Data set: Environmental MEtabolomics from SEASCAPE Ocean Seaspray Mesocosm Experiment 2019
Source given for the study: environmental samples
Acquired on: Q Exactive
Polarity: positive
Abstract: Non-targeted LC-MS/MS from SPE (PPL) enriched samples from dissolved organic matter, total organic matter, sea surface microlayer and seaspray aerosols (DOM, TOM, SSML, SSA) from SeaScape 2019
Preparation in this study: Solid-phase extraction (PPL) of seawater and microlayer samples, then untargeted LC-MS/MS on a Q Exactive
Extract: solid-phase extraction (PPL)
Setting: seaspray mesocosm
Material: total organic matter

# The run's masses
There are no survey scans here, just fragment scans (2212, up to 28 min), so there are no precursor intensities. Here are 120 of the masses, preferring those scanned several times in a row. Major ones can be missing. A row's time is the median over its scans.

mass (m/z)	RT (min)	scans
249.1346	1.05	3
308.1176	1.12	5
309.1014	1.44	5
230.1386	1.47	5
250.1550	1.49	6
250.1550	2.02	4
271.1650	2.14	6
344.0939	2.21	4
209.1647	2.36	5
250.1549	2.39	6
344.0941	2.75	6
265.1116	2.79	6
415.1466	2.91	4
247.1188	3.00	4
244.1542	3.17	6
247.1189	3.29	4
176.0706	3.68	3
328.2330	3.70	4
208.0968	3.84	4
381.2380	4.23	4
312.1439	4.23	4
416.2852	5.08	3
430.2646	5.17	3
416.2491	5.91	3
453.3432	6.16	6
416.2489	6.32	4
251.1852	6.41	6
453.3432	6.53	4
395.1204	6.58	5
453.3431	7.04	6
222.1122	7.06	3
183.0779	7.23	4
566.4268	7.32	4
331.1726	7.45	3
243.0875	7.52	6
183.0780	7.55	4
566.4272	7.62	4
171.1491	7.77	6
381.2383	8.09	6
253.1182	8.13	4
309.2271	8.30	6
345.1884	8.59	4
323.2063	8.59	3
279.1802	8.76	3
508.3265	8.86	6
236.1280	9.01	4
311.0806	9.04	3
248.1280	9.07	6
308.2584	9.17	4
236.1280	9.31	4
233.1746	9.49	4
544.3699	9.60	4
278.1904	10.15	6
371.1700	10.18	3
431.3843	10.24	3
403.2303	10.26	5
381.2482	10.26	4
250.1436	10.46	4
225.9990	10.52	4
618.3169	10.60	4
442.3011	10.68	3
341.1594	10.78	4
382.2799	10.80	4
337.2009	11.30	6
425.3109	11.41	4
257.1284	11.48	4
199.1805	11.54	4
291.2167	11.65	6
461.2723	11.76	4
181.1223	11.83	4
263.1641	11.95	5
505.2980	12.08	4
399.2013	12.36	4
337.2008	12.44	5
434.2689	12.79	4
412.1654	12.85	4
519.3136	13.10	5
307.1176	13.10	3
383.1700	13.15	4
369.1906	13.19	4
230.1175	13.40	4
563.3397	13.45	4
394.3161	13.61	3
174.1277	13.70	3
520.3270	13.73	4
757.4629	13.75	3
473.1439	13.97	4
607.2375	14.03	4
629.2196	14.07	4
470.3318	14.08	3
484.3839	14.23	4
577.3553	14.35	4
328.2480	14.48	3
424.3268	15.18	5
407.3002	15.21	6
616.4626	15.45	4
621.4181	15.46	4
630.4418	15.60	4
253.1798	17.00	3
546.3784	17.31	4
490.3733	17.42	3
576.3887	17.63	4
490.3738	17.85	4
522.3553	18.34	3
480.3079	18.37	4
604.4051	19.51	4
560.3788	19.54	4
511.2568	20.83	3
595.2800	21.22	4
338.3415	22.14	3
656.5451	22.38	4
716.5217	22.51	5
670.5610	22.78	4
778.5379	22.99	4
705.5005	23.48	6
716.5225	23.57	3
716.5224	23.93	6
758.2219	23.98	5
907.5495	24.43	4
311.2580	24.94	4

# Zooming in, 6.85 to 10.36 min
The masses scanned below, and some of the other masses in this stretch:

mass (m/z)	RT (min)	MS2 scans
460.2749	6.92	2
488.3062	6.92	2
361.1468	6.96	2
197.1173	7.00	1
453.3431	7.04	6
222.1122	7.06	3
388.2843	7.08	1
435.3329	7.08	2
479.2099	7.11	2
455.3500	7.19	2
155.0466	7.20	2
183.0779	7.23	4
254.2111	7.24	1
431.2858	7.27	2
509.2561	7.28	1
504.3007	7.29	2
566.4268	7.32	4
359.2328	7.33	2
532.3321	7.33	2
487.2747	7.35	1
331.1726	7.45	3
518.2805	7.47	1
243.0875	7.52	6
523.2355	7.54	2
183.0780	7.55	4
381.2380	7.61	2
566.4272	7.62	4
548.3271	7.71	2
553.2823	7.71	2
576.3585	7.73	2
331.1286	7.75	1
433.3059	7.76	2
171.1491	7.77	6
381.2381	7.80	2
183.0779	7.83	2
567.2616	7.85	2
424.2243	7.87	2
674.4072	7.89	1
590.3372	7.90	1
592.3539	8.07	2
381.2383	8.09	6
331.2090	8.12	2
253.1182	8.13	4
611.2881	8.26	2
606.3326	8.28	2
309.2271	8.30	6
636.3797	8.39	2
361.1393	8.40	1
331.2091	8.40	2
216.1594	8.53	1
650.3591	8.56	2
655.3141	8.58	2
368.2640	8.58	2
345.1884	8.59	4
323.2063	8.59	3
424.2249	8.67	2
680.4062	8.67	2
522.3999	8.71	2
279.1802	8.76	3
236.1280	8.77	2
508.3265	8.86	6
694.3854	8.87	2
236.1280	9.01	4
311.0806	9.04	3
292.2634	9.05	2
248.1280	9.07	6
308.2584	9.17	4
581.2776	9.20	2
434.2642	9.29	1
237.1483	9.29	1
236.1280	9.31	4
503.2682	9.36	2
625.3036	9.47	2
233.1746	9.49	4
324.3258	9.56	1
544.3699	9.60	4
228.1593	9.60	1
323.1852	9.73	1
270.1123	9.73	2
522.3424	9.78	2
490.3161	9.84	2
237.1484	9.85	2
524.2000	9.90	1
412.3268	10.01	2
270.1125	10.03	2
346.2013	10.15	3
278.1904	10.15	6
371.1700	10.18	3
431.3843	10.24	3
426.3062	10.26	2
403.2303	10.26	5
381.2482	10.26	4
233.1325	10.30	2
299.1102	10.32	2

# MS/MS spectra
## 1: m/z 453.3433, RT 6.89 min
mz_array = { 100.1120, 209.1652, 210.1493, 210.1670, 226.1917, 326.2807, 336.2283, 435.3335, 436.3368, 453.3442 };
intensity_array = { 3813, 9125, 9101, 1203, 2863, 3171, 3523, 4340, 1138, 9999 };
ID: Composition C24H45N4O4+; not identified further. Likely class: Lactams.
Fragment ions:
  100.1120 C6H14N+
  209.1652 C12H21N2O+
  210.1493 C12H20NO2+
  226.1917 C12H24N3O+
  326.2807 C18H36N3O2+
  336.2283 C18H30N3O3+
  435.3335 C24H43N4O3+
  453.3442 C24H45N4O4+ precursor

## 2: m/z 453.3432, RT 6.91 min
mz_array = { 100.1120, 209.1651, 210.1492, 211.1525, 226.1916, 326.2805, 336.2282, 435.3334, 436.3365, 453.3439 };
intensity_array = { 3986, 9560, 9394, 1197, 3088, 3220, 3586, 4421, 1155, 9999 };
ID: Composition C24H45N4O4+; not identified further. Likely class: Lactams.
Fragment ions:
  100.1120 C6H14N+
  209.1651 C12H21N2O+
  210.1492 C12H20NO2+
  226.1916 C12H24N3O+
  326.2805 C18H36N3O2+
  336.2282 C18H30N3O3+
  435.3334 C24H43N4O3+
  453.3439 C24H45N4O4+ precursor

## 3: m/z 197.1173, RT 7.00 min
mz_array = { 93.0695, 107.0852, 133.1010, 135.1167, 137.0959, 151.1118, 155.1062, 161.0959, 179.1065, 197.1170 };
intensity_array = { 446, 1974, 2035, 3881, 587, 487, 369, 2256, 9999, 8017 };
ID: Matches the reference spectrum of Loliolide. Formula C11H16O3, ion [M+H]+, structure CC1(C)CC(O)CC2(C)OC(=O)C=C12. (Organoheterocyclic compounds > Benzofurans).
Fragment ions:
  93.0695 C7H9+
  107.0852 C8H11+
  133.1010 C10H13+
  135.1167 C10H15+
  137.0959 C9H13O+
  151.1118 C10H15O+
  161.0959 C11H13O+
  179.1065 C11H15O2+
  197.1170 C11H17O3+ precursor

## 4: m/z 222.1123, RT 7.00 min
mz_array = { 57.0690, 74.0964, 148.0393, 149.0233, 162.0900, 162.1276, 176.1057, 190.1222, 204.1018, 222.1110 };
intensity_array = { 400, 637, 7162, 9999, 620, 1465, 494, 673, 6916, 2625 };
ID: C12H16NO3+; most likely C12H15NO3 as [M+H]+. No structure assigned. Likely class: Benzene and substituted derivatives.
Ranked candidates for C12H15NO3 [M+H]+:
  2-(butylcarbamoyl)benzoic acid, CCCCNC(=O)c1ccccc1C(=O)O, p=12%
  2-(2-methylpropylcarbamoyl)benzoic acid, CC(C)CNC(=O)c1ccccc1C(=O)O, p=9%
  something else, p=79%
Fragment ions:
  74.0964 C4H12N+
  148.0393 C8H6NO2+
  149.0233 C8H5O3+
  204.1018 C12H14NO2+
  222.1110 C12H16NO3+ precursor

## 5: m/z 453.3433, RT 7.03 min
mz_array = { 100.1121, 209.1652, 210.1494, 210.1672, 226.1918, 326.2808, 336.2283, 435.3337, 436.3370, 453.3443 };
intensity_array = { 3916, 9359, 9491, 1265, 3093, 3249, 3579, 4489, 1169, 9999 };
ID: Composition C24H45N4O4+; not identified further. Likely class: Lactams.
Fragment ions:
  100.1121 C6H14N+
  209.1652 C12H21N2O+
  210.1494 C12H20NO2+
  226.1918 C12H24N3O+
  326.2808 C18H36N3O2+
  336.2283 C18H30N3O3+
  435.3337 C24H43N4O3+
  453.3443 C24H45N4O4+ precursor

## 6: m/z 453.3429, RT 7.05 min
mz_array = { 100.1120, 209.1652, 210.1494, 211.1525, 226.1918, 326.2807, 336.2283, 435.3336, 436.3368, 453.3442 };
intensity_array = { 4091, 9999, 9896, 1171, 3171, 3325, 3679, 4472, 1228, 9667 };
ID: Composition C24H45N4O4+; not identified further. Likely class: Lactams.
Fragment ions:
  100.1120 C6H14N+
  209.1652 C12H21N2O+
  210.1494 C12H20NO2+
  226.1918 C12H24N3O+
  326.2807 C18H36N3O2+
  336.2283 C18H30N3O3+
  435.3336 C24H43N4O3+
  453.3442 C24H45N4O4+ precursor

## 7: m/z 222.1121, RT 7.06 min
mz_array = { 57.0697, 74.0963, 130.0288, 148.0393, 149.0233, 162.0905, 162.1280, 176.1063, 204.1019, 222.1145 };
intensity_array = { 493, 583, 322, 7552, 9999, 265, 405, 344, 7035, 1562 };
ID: C12H16NO3+; most likely C12H15NO3 as [M+H]+. No structure assigned. Likely class: Benzene and substituted derivatives.
Ranked candidates for C12H15NO3 [M+H]+:
  2-(butylcarbamoyl)benzoic acid, CCCCNC(=O)c1ccccc1C(=O)O, p=12%
  2-(2-methylpropylcarbamoyl)benzoic acid, CC(C)CNC(=O)c1ccccc1C(=O)O, p=9%
  something else, p=79%
Fragment ions:
  57.0697 C4H9+
  74.0963 C4H12N+
  148.0393 C8H6NO2+
  149.0233 C8H5O3+
  204.1019 C12H14NO2+
  222.1145 C12H16NO3+ precursor

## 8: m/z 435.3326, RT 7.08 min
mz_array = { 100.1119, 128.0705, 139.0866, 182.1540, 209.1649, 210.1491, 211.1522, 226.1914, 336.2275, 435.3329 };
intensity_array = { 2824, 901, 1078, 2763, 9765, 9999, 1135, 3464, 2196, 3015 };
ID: Ion formula probably C24H43N4O3+.
Fragment ions:
  100.1119 C6H14N+
  128.0705 C6H10NO2+
  139.0866 C7H11N2O+
  182.1540 C11H20NO+
  209.1649 C12H21N2O+
  210.1491 C12H20NO2+
  226.1914 C12H24N3O+
  336.2275 C18H30N3O3+
  435.3329 C24H43N4O3+ precursor

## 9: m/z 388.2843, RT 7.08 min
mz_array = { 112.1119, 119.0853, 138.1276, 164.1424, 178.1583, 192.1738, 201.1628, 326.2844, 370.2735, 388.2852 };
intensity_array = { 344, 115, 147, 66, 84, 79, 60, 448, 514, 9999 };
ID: Composition C24H38NO3+; not identified further.
Fragment ions:
  112.1119 C7H14N+
  119.0853 C9H11+
  138.1276 C9H16N+
  164.1424 C11H18N+
  178.1583 C12H20N+
  192.1738 C13H22N+
  201.1628 C15H21+
  326.2844 C23H36N+
  370.2735 C24H36NO2+
  388.2852 C24H38NO3+ precursor

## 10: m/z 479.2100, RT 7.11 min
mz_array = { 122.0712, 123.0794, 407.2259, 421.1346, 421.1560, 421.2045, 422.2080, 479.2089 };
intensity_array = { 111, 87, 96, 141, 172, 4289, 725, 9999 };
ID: [M+Na]+ of C19H36O12; best candidate, uncertain: COC(=O)COCCOCCOCCOCCOCCOCCOCCOCC(=O)O.
Ranked candidates for C19H36O12 [M+Na]+:
  COC(=O)COCCOCCOCCOCCOCCOCCOCCOCC(=O)O, p=66%
  something else, p=34%
Fragment ions:
  421.2045 C17H34NaO10+
  479.2089 C19H36NaO12+ precursor

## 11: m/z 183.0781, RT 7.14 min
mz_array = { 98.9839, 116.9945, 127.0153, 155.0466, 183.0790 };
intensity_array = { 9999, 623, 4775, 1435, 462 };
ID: Triethyl phosphate, CCOP(=O)(OCC)OCC; C6H15O4P, [M+H]+. No standard was run. Likely class: Organic phosphoric acids and derivatives.
Ranked candidates for C6H15O4P [M+H]+:
  Triethyl phosphate, CCOP(=O)(OCC)OCC, p=98%
  something else, p=2%
Fragment ions:
  98.9839 H4O4P+
  127.0153 C2H8O4P+
  155.0466 C4H12O4P+
  183.0790 C6H16O4P+ precursor

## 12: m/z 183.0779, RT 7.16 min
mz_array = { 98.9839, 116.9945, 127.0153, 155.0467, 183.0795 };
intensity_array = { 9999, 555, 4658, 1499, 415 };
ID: Triethyl phosphate, CCOP(=O)(OCC)OCC; C6H15O4P, [M+H]+. No standard was run. Likely class: Organic phosphoric acids and derivatives.
Ranked candidates for C6H15O4P [M+H]+:
  Triethyl phosphate, CCOP(=O)(OCC)OCC, p=98%
  something else, p=2%
Fragment ions:
  98.9839 H4O4P+
  127.0153 C2H8O4P+
  155.0467 C4H12O4P+
  183.0795 C6H16O4P+ precursor

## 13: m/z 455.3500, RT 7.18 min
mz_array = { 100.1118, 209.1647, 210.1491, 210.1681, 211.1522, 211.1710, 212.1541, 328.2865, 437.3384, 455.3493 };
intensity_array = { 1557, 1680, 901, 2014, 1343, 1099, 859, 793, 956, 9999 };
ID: Ion formula probably C24H45N4O4+. The selected precursor is its M+2 isotope peak.

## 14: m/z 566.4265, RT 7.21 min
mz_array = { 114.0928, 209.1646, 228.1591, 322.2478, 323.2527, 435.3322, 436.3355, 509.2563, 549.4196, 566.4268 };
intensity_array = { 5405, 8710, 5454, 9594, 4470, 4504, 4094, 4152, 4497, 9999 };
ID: Ion formula probably C30H56N5O5+.
Ranked candidates for C30H55N5O5 [M+H]+:
  O=C1CCCCCNC(=O)CCCCCNC(=O)CCCCCNC(=O)CCCCCNC(=O)CCCCCN1, p=11%
  N#CCCCCCNC(=O)CCCCCNC(=O)CCCCCNC(=O)CCCCCNC(=O)CCCCCO (in silico), p=7%
  something else, p=82%
Fragment ions:
  209.1646 C12H21N2O+
  228.1591 C12H22NO3+
  322.2478 C18H32N3O2+
  435.3322 C24H43N4O3+
  566.4268 C30H56N5O5+ precursor

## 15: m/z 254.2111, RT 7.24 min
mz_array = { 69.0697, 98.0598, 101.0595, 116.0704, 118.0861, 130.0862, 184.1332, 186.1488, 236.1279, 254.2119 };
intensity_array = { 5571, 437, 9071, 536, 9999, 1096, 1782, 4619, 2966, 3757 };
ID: Composition C15H28NO2+; not identified further.
Fragment ions:
  69.0697 C5H9+
  98.0598 C5H8NO+
  101.0595 C5H9O2+
  116.0704 C5H10NO2+
  118.0861 C5H12NO2+
  130.0862 C6H12NO2+
  184.1332 C10H18NO2+
  186.1488 C10H20NO2+
  254.2119 C15H28NO2+ precursor

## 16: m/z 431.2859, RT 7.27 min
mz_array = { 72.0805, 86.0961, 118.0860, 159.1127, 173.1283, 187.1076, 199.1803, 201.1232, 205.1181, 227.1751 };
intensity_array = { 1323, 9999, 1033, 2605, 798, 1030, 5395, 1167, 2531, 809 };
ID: C20H39N4O6+; most likely C20H38N4O6 as [M+H]+. No structure assigned. Likely class: Polypeptides.
Fragment ions:
  72.0805 C4H10N+
  86.0961 C5H12N+
  118.0860 C5H12NO2+
  159.1127 C7H15N2O2+
  173.1283 C8H17N2O2+
  187.1076 C8H15N2O3+
  199.1803 C11H23N2O+
  201.1232 C9H17N2O3+
  205.1181 C8H17N2O4+
  227.1751 C12H23N2O2+

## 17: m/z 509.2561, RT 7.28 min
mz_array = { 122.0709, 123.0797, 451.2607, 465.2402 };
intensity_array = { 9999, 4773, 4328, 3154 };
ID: [M+Na]+ of C21H42O12; best candidate, uncertain: COC(=O)COCCOCCOCCOCCOCCOCCOCCOCCOCCO. Likely class: Carboxylic acids and derivatives. Another ion of the same compound would help confirm this.
Fragment ions:
  123.0797 C8H11O+

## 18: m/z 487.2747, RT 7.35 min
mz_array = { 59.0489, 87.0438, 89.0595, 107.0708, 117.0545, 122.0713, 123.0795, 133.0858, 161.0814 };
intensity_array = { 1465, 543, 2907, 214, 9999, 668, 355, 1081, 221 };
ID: Appears at about the same time as scan 17, and together they fit one molecule, C21H42O12, as [M+Na]+ there and [M+H]+ here. [M+H]+ of C21H42O12; best candidate, uncertain: COC(=O)COCCOCCOCCOCCOCCOCCOCCOCCOCCO. Likely class: Carboxylic acids and derivatives.
Ranked candidates for C21H42O12 [M+H]+:
  COC(=O)COCCOCCOCCOCCOCCOCCOCCOCCOCCO, p=62%
  O=C(O)CCOCCOCCOCCOCCOCCOCCOCCOCCOCCO, p=7%
  something else, p=31%
Fragment ions:
  59.0489 C3H7O+
  87.0438 C4H7O2+
  89.0595 C4H9O2+
  117.0545 C5H9O3+
  133.0858 C6H13O3+

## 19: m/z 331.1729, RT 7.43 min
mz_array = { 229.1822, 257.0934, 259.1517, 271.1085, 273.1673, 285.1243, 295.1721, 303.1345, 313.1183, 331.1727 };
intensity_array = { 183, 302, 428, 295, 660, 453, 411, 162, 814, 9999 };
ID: Ion formula probably C14H28NaO7+. Another ion of the same compound would help confirm this.

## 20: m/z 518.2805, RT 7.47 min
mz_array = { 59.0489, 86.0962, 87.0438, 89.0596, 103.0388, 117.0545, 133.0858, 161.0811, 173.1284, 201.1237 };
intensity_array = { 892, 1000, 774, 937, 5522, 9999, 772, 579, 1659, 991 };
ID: [M+NH4]+ of C21H40O13; best candidate, uncertain: COC(=O)COCCOCCOCCOCCOCCOCCOCCOCCOCC(=O)O. Likely class: Carboxylic acids and derivatives.
Ranked candidates for C21H40O13 [M+NH4]+:
  COC(=O)COCCOCCOCCOCCOCCOCCOCCOCCOCC(=O)O, p=64%
  something else, p=36%
Fragment ions:
  59.0489 C3H7O+
  87.0438 C4H7O2+
  89.0596 C4H9O2+
  103.0388 C4H7O3+
  117.0545 C5H9O3+
  133.0858 C6H13O3+
  161.0811 C7H13O4+

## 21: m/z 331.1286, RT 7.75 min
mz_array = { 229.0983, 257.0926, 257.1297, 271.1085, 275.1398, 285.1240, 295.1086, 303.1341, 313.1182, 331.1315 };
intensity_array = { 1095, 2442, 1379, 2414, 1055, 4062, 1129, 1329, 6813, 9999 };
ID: Composition C17H19N2O5+; not identified further.
Fragment ions:
  257.0926 C14H13N2O3+
  271.1085 C15H15N2O3+
  275.1398 C15H19N2O3+
  285.1240 C16H17N2O3+
  303.1341 C16H19N2O4+
  313.1182 C17H17N2O4+
  331.1315 C17H19N2O5+ precursor

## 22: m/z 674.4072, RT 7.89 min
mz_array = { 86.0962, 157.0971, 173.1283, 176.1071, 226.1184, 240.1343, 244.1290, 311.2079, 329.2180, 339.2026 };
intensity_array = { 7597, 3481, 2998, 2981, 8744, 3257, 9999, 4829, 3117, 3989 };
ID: C30H56N7O10+; most likely C30H55N7O10 as [M+H]+. No structure assigned.
Fragment ions:
  86.0962 C5H12N+
  157.0971 C7H13N2O2+
  173.1283 C8H17N2O2+
  176.1071 C11H14NO+
  226.1184 C10H16N3O3+
  240.1343 C11H18N3O3+
  244.1290 C10H18N3O4+
  311.2079 C15H27N4O3+
  329.2180 C15H29N4O4+
  339.2026 C16H27N4O4+

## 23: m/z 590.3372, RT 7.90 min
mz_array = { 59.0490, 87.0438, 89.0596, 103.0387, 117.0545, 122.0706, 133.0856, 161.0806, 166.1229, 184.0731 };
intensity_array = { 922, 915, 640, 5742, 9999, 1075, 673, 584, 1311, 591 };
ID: C25H52NO14+; most likely C25H48O14 as [M+NH4]+. No structure assigned. Likely class: Carboxylic acids and derivatives.
Ranked candidates for C25H48O14 [M+NH4]+:
  COC(=O)CCOCCOCCOCCOCCOCCOCCOCCOCCOCCOCC(=O)OC, p=26%
  CCOC(=O)COCCOCCOCCOCCOCCOCCOCCOCCOCCOCC(=O)OC (in silico), p=9%
  COC(=O)COCCOCCOCCOCCOCCOCCOCCOCCOCCOCCOC(C)=O, p=8%
  COC(=O)CCOCCOCCOCCOCCOCCOCCOCCOCCOCCOCCC(=O)O, p=5%
  something else, p=52%
Fragment ions:
  59.0490 C3H7O+
  87.0438 C4H7O2+
  89.0596 C4H9O2+
  103.0387 C4H7O3+
  117.0545 C5H9O3+
  133.0856 C6H13O3+
  161.0806 C7H13O4+
  166.1229 C10H16NO+

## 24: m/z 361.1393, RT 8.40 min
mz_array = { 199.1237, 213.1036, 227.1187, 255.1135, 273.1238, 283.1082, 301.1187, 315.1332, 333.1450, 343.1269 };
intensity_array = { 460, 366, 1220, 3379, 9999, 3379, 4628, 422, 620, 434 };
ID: C18H21N2O6+; most likely C18H20N2O6 as [M+H]+. No structure assigned.
Ranked candidates for C18H20N2O6 [M+H]+:
  CC1=C(CCC(=O)O)C(=Cc2[nH]c(C=O)c(C)c2CCC(=O)O)NC1=O (in silico), p=9%
  Cc1c(-c2[nH]c(C=O)c(CCC(=O)O)c2C)[nH]c(C=O)c1CCC(=O)O (in silico), p=3%
  Cc1c(C=O)[nH]c(-c2[nH]c(C=O)c(C)c2CCC(=O)O)c1CCC(=O)O (in silico), p=3%
  something else, p=85%
Fragment ions:
  199.1237 C13H15N2+
  227.1187 C14H15N2O+
  255.1135 C15H15N2O2+
  273.1238 C15H17N2O3+
  283.1082 C16H15N2O3+
  301.1187 C16H17N2O4+
  315.1332 C17H19N2O4+
  333.1450 C17H21N2O5+

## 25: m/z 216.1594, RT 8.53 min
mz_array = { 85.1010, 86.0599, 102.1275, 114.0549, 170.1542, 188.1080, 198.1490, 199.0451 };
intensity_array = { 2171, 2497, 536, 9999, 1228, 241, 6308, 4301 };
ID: C11H22NO3+; most likely C11H21NO3 as [M+H]+. No structure assigned. Likely class: Fatty Acyls.
Ranked candidates for C11H21NO3 [M+H]+:
  5-(3-methylpentan-2-ylamino)-5-oxopentanoic acid, CCC(C)C(C)NC(=O)CCCC(=O)O, p=5%
  5-(hexylamino)-5-oxopentanoic acid, CCCCCCNC(=O)CCCC(=O)O, p=5%
  something else, p=90%
Fragment ions:
  85.1010 C6H13+
  86.0599 C4H8NO+
  102.1275 C6H16N+
  114.0549 C5H8NO2+
  170.1542 C10H20NO+
  198.1490 C11H20NO2+

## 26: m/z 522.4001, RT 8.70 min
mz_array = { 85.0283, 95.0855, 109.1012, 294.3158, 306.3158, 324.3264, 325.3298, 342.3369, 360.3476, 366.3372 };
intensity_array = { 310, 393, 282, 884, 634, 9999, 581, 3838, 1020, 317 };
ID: C27H56NO8+; most likely C27H55NO8 as [M+H]+. No structure assigned.
Fragment ions:
  294.3158 C20H40N+
  324.3264 C21H42NO+
  342.3369 C21H44NO2+
  360.3476 C21H46NO3+

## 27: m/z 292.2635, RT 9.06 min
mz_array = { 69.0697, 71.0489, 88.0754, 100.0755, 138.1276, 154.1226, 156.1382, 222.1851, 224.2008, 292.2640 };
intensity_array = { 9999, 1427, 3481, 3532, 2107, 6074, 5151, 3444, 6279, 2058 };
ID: Composition C19H34NO+; not identified further.
Fragment ions:
  69.0697 C5H9+
  71.0489 C4H7O+
  88.0754 C4H10NO+
  100.0755 C5H10NO+
  138.1276 C9H16N+
  154.1226 C9H16NO+
  156.1382 C9H18NO+
  222.1851 C14H24NO+
  224.2008 C14H26NO+
  292.2640 C19H34NO+ precursor

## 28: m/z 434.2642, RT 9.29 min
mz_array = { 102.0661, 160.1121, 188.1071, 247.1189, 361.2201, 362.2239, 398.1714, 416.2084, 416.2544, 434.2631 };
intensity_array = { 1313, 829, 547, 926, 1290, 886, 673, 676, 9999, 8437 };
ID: Composition C23H36N3O5+; not identified further.
Fragment ions:
  102.0661 C3H8N3O+
  160.1121 C11H14N+
  188.1071 C12H14NO+
  416.2544 C23H34N3O4+
  434.2631 C23H36N3O5+ precursor

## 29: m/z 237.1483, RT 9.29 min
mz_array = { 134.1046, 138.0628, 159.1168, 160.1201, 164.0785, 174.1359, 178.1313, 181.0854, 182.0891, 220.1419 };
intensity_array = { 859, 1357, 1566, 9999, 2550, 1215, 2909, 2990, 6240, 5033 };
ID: Composition C14H21O3+; not identified further. This scan alone may not settle the call.

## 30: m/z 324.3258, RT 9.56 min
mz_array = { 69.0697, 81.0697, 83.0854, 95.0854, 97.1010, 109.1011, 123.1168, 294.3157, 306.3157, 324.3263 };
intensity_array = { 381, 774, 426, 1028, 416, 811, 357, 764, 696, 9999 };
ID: Composition C21H42NO+; not identified further.
Fragment ions:
  69.0697 C5H9+
  81.0697 C6H9+
  83.0854 C6H11+
  95.0854 C7H11+
  97.1010 C7H13+
  109.1011 C8H13+
  123.1168 C9H15+
  294.3157 C20H40N+
  306.3157 C21H40N+
  324.3263 C21H42NO+ precursor

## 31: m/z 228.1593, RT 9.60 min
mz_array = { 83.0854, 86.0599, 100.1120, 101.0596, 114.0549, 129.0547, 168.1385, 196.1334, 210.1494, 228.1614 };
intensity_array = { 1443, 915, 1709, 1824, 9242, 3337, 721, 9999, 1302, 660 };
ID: C12H22NO3+; most likely C12H21NO3 as [M+H]+. No structure assigned. Likely class: Fatty Acyls.
Ranked candidates for C12H21NO3 [M+H]+:
  COC(=O)CCCC(=O)NC1CCCCC1 (in silico), p=16%
  something else, p=84%
Fragment ions:
  83.0854 C6H11+
  86.0599 C4H8NO+
  100.1120 C6H14N+
  101.0596 C5H9O2+
  114.0549 C5H8NO2+
  129.0547 C6H9O3+
  168.1385 C10H18NO+
  196.1334 C11H18NO2+
  210.1494 C12H20NO2+
  228.1614 C12H22NO3+ precursor

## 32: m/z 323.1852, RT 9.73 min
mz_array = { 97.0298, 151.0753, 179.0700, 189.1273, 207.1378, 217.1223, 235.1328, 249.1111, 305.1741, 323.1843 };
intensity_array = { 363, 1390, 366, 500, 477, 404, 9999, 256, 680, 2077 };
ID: Composition C18H27O5+; not identified further.
Fragment ions:
  151.0753 C9H11O2+
  189.1273 C13H17O+
  207.1378 C13H19O2+
  217.1223 C14H17O2+
  235.1328 C14H19O3+
  305.1741 C18H25O4+
  323.1843 C18H27O5+ precursor

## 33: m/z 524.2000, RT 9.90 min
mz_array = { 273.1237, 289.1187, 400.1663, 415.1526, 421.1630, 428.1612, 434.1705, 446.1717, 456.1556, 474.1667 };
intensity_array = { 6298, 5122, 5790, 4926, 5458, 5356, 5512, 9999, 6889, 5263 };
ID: Unassigned.

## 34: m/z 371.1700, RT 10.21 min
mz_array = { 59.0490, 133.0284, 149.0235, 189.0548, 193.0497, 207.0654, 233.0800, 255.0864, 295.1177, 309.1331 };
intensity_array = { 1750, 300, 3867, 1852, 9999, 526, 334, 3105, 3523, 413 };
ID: C18H27O8+; most likely C18H26O8 as [M+H]+. No structure assigned. Likely class: Benzene and substituted derivatives.
Fragment ions:
  59.0490 C3H7O+
  149.0235 C8H5O3+
  189.0548 C11H9O3+
  193.0497 C10H9O4+
  207.0654 C11H11O4+
  255.0864 C12H15O6+
  295.1177 C15H19O6+
  309.1331 C16H21O6+

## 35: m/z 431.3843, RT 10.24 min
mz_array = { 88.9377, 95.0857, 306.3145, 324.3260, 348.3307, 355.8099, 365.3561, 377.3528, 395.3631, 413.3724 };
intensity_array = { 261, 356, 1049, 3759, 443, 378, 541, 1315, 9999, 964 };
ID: C24H51N2O4+; most likely C24H50N2O4 as [M+H]+. No structure assigned.
Fragment ions:
  306.3145 C21H40N+
  324.3260 C21H42NO+
  377.3528 C24H45N2O+
  395.3631 C24H47N2O2+
  413.3724 C24H49N2O3+

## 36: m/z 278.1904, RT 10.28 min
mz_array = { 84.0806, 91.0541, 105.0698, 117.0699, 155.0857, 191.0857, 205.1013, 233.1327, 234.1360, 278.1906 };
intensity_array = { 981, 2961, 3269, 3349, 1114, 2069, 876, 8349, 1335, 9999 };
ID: Level 2: Amitriptyline | C20H23N | [M+H]+ | CN(C)CCC=C1c2ccccc2CCc2ccccc21. Class: Dibenzocycloheptenes.
Fragment ions:
  84.0806 C5H10N+
  91.0541 C7H7+ benzyl/tropylium
  105.0698 C8H9+
  117.0699 C9H9+
  155.0857 C12H11+
  191.0857 C15H11+
  205.1013 C16H13+ (*C=C1c2ccccc2CCc2ccccc21)
  233.1327 C18H17+
  278.1906 C20H24N+ precursor

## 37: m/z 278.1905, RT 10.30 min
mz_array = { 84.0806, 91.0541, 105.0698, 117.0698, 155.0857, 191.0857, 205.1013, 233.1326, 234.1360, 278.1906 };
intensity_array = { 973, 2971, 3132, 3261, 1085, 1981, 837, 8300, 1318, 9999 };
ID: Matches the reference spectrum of Amitriptyline. Formula C20H23N, ion [M+H]+, structure CN(C)CCC=C1c2ccccc2CCc2ccccc21. Belongs to Dibenzocycloheptenes.
Fragment ions:
  84.0806 C5H10N+
  91.0541 C7H7+ benzyl/tropylium
  105.0698 C8H9+
  117.0698 C9H9+
  155.0857 C12H11+
  191.0857 C15H11+
  205.1013 C16H13+ (*C=C1c2ccccc2CCc2ccccc21)
  233.1326 C18H17+
  278.1906 C20H24N+ precursor

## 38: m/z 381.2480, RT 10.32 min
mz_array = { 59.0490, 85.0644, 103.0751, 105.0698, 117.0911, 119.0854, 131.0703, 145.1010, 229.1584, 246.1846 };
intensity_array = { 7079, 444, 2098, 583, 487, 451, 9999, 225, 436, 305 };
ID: C18H37O8+; most likely C18H36O8 as [M+H]+. No structure assigned. Likely class: Organooxygen compounds.
Ranked candidates for C18H36O8 [M+H]+:
  CC(O)COC(C)COC(C)COC(C)COC(C)COC(C)C(=O)O (in silico), p=18%
  CC(O)COC(C)COC(C)COC(C)C(=O)OC(C)COC(C)CO, p=5%
  CC(O)COC(C)COC(C)COC(C)COC(C)COCCC(=O)O, p=3%
  something else, p=74%
Fragment ions:
  59.0490 C3H7O+
  85.0644 C5H9O+
  103.0751 C5H11O2+
  105.0698 C8H9+
  117.0911 C6H13O2+
  119.0854 C9H11+
  131.0703 C6H11O3+

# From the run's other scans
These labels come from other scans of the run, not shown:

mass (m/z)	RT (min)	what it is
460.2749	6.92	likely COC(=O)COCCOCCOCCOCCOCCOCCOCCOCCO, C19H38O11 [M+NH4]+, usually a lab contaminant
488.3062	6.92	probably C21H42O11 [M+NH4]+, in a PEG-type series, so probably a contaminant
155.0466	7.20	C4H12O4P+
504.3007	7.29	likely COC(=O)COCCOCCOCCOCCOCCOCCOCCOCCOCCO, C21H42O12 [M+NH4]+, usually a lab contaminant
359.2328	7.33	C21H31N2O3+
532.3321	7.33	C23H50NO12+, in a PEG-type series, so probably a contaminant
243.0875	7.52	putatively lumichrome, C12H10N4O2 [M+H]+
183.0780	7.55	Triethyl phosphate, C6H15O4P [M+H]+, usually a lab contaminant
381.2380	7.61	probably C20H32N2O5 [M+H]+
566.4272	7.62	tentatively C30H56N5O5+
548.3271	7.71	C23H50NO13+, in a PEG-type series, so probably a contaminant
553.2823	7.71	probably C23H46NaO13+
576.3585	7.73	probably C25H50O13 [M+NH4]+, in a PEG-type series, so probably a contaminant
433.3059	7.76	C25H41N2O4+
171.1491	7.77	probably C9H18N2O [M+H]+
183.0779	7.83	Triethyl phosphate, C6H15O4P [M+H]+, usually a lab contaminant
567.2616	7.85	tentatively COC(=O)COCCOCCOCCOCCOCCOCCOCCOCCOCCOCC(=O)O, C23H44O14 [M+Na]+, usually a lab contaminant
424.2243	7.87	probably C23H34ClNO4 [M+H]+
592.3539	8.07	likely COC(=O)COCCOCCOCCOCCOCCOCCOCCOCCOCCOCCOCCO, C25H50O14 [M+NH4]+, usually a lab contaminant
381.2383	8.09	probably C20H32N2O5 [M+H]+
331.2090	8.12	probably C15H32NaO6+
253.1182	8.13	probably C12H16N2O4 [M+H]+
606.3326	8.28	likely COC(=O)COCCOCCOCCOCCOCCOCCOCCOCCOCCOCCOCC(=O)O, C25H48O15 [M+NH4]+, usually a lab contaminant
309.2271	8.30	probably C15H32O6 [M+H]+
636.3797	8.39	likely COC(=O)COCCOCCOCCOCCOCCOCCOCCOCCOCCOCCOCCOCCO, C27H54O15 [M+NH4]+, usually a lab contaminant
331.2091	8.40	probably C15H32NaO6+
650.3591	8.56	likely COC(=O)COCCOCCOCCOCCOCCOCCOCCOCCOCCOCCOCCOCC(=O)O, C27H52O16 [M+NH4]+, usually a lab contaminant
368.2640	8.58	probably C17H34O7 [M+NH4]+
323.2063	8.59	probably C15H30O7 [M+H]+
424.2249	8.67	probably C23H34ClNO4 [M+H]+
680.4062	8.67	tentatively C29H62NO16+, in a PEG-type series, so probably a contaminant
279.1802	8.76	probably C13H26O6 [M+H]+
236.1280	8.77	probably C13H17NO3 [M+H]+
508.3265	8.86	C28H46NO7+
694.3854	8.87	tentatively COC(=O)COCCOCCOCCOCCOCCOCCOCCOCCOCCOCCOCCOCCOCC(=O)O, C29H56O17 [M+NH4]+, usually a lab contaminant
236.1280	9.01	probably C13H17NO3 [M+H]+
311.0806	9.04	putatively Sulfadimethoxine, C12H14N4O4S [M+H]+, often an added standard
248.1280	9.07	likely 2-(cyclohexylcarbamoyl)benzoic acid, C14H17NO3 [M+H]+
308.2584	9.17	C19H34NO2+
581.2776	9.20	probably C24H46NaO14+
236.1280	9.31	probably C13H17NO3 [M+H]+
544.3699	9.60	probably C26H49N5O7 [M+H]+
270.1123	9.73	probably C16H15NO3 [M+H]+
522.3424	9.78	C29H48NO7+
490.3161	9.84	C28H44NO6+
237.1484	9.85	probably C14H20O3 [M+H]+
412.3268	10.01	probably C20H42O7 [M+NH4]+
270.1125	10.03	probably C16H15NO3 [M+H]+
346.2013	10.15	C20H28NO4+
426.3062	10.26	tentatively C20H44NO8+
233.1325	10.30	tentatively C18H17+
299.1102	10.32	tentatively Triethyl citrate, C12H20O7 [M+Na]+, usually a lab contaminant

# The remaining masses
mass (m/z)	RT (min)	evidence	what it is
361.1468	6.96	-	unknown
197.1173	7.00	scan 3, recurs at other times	putatively Loliolide, C11H16O3 [M+H]+ (perhaps background, or a peak's tail)
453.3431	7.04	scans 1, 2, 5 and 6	C24H45N4O4+
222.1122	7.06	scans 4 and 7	probably C12H15NO3 [M+H]+
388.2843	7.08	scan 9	C24H38NO3+
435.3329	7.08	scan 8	tentatively C24H43N4O3+
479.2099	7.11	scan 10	tentatively COC(=O)COCCOCCOCCOCCOCCOCCOCCOCC(=O)O, C19H36O12 [M+Na]+, usually a lab contaminant
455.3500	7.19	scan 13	perhaps an isotope peak of C24H45N4O4+
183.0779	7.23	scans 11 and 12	Triethyl phosphate, C6H15O4P [M+H]+, usually a lab contaminant
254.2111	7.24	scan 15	C15H28NO2+
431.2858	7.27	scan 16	probably C20H38N4O6 [M+H]+
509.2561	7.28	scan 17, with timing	probably [M+Na]+ of the molecule that gives 504.3007 (likely COC(=O)COCCOCCOCCOCCOCCOCCOCCOCCOCCO), usually a lab contaminant
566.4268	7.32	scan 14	tentatively C30H56N5O5+
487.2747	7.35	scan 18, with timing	probably [M+H]+ of the molecule that gives 504.3007 (likely COC(=O)COCCOCCOCCOCCOCCOCCOCCOCCOCCO), usually a lab contaminant
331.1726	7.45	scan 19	tentatively C14H28NaO7+
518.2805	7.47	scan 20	tentatively COC(=O)COCCOCCOCCOCCOCCOCCOCCOCCOCC(=O)O, C21H40O13 [M+NH4]+, usually a lab contaminant
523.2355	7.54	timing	probably [M+Na]+ of the molecule that gives 518.2805 (tentatively COC(=O)COCCOCCOCCOCCOCCOCCOCCOCCOCC(=O)O), usually a lab contaminant
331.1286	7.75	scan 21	C17H19N2O5+
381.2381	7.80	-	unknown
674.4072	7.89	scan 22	probably C30H55N7O10 [M+H]+
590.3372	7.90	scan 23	probably C25H48O14 [M+NH4]+
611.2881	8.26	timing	probably [M+Na]+ of the molecule that gives 606.3326 (C25H48O15), usually a lab contaminant
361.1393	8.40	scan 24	probably C18H20N2O6 [M+H]+
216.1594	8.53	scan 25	probably C11H21NO3 [M+H]+
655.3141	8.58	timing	probably [M+Na]+ of the molecule that gives 650.3591 (C27H52O16), usually a lab contaminant
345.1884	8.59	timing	probably [M+Na]+ of the molecule that gives 323.2063 (C15H30O7)
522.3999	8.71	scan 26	probably C27H55NO8 [M+H]+
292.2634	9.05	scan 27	C19H34NO+
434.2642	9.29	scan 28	C23H36N3O5+
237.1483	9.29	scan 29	probably C14H21O3+
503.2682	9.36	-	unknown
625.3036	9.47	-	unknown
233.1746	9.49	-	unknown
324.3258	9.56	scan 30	C21H42NO+
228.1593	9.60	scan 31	probably C12H21NO3 [M+H]+
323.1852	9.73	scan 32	C18H27O5+
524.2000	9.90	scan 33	unknown
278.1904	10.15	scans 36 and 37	putatively Amitriptyline, C20H23N [M+H]+
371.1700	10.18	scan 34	probably C18H26O8 [M+H]+
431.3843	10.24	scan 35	probably C24H50N2O4 [M+H]+
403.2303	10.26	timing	probably [M+Na]+ of the molecule that gives 381.2482 (C18H36O8)
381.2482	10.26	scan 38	probably C18H36O8 [M+H]+

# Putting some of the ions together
- At 7.29 min, 3 masses probably come from one molecule, likely COC(=O)COCCOCCOCCOCCOCCOCCOCCOCCOCCO (C21H42O12), usually a lab contaminant: 504.3007 [M+NH4]+, 487.2747 [M+H]+ and 509.2561 [M+Na]+.
- At 7.47 min, 2 masses probably come from one molecule, tentatively COC(=O)COCCOCCOCCOCCOCCOCCOCCOCCOCC(=O)O (C21H40O13), usually a lab contaminant: 518.2805 [M+NH4]+ and 523.2355 [M+Na]+.
- At 8.28 min, 2 masses probably come from one molecule, likely COC(=O)COCCOCCOCCOCCOCCOCCOCCOCCOCCOCCOCC(=O)O (C25H48O15), usually a lab contaminant: 606.3326 [M+NH4]+ and 611.2881 [M+Na]+.
- At 8.56 min, 2 masses probably come from one molecule, likely COC(=O)COCCOCCOCCOCCOCCOCCOCCOCCOCCOCCOCCOCC(=O)O (C27H52O16), usually a lab contaminant: 650.3591 [M+NH4]+ and 655.3141 [M+Na]+.
- At 8.59 min, 2 masses probably come from one molecule, C15H30O7: 323.2063 [M+H]+ and 345.1884 [M+Na]+.
- At 10.26 min, 2 masses probably come from one molecule, C18H36O8: 381.2482 [M+H]+ and 403.2303 [M+Na]+.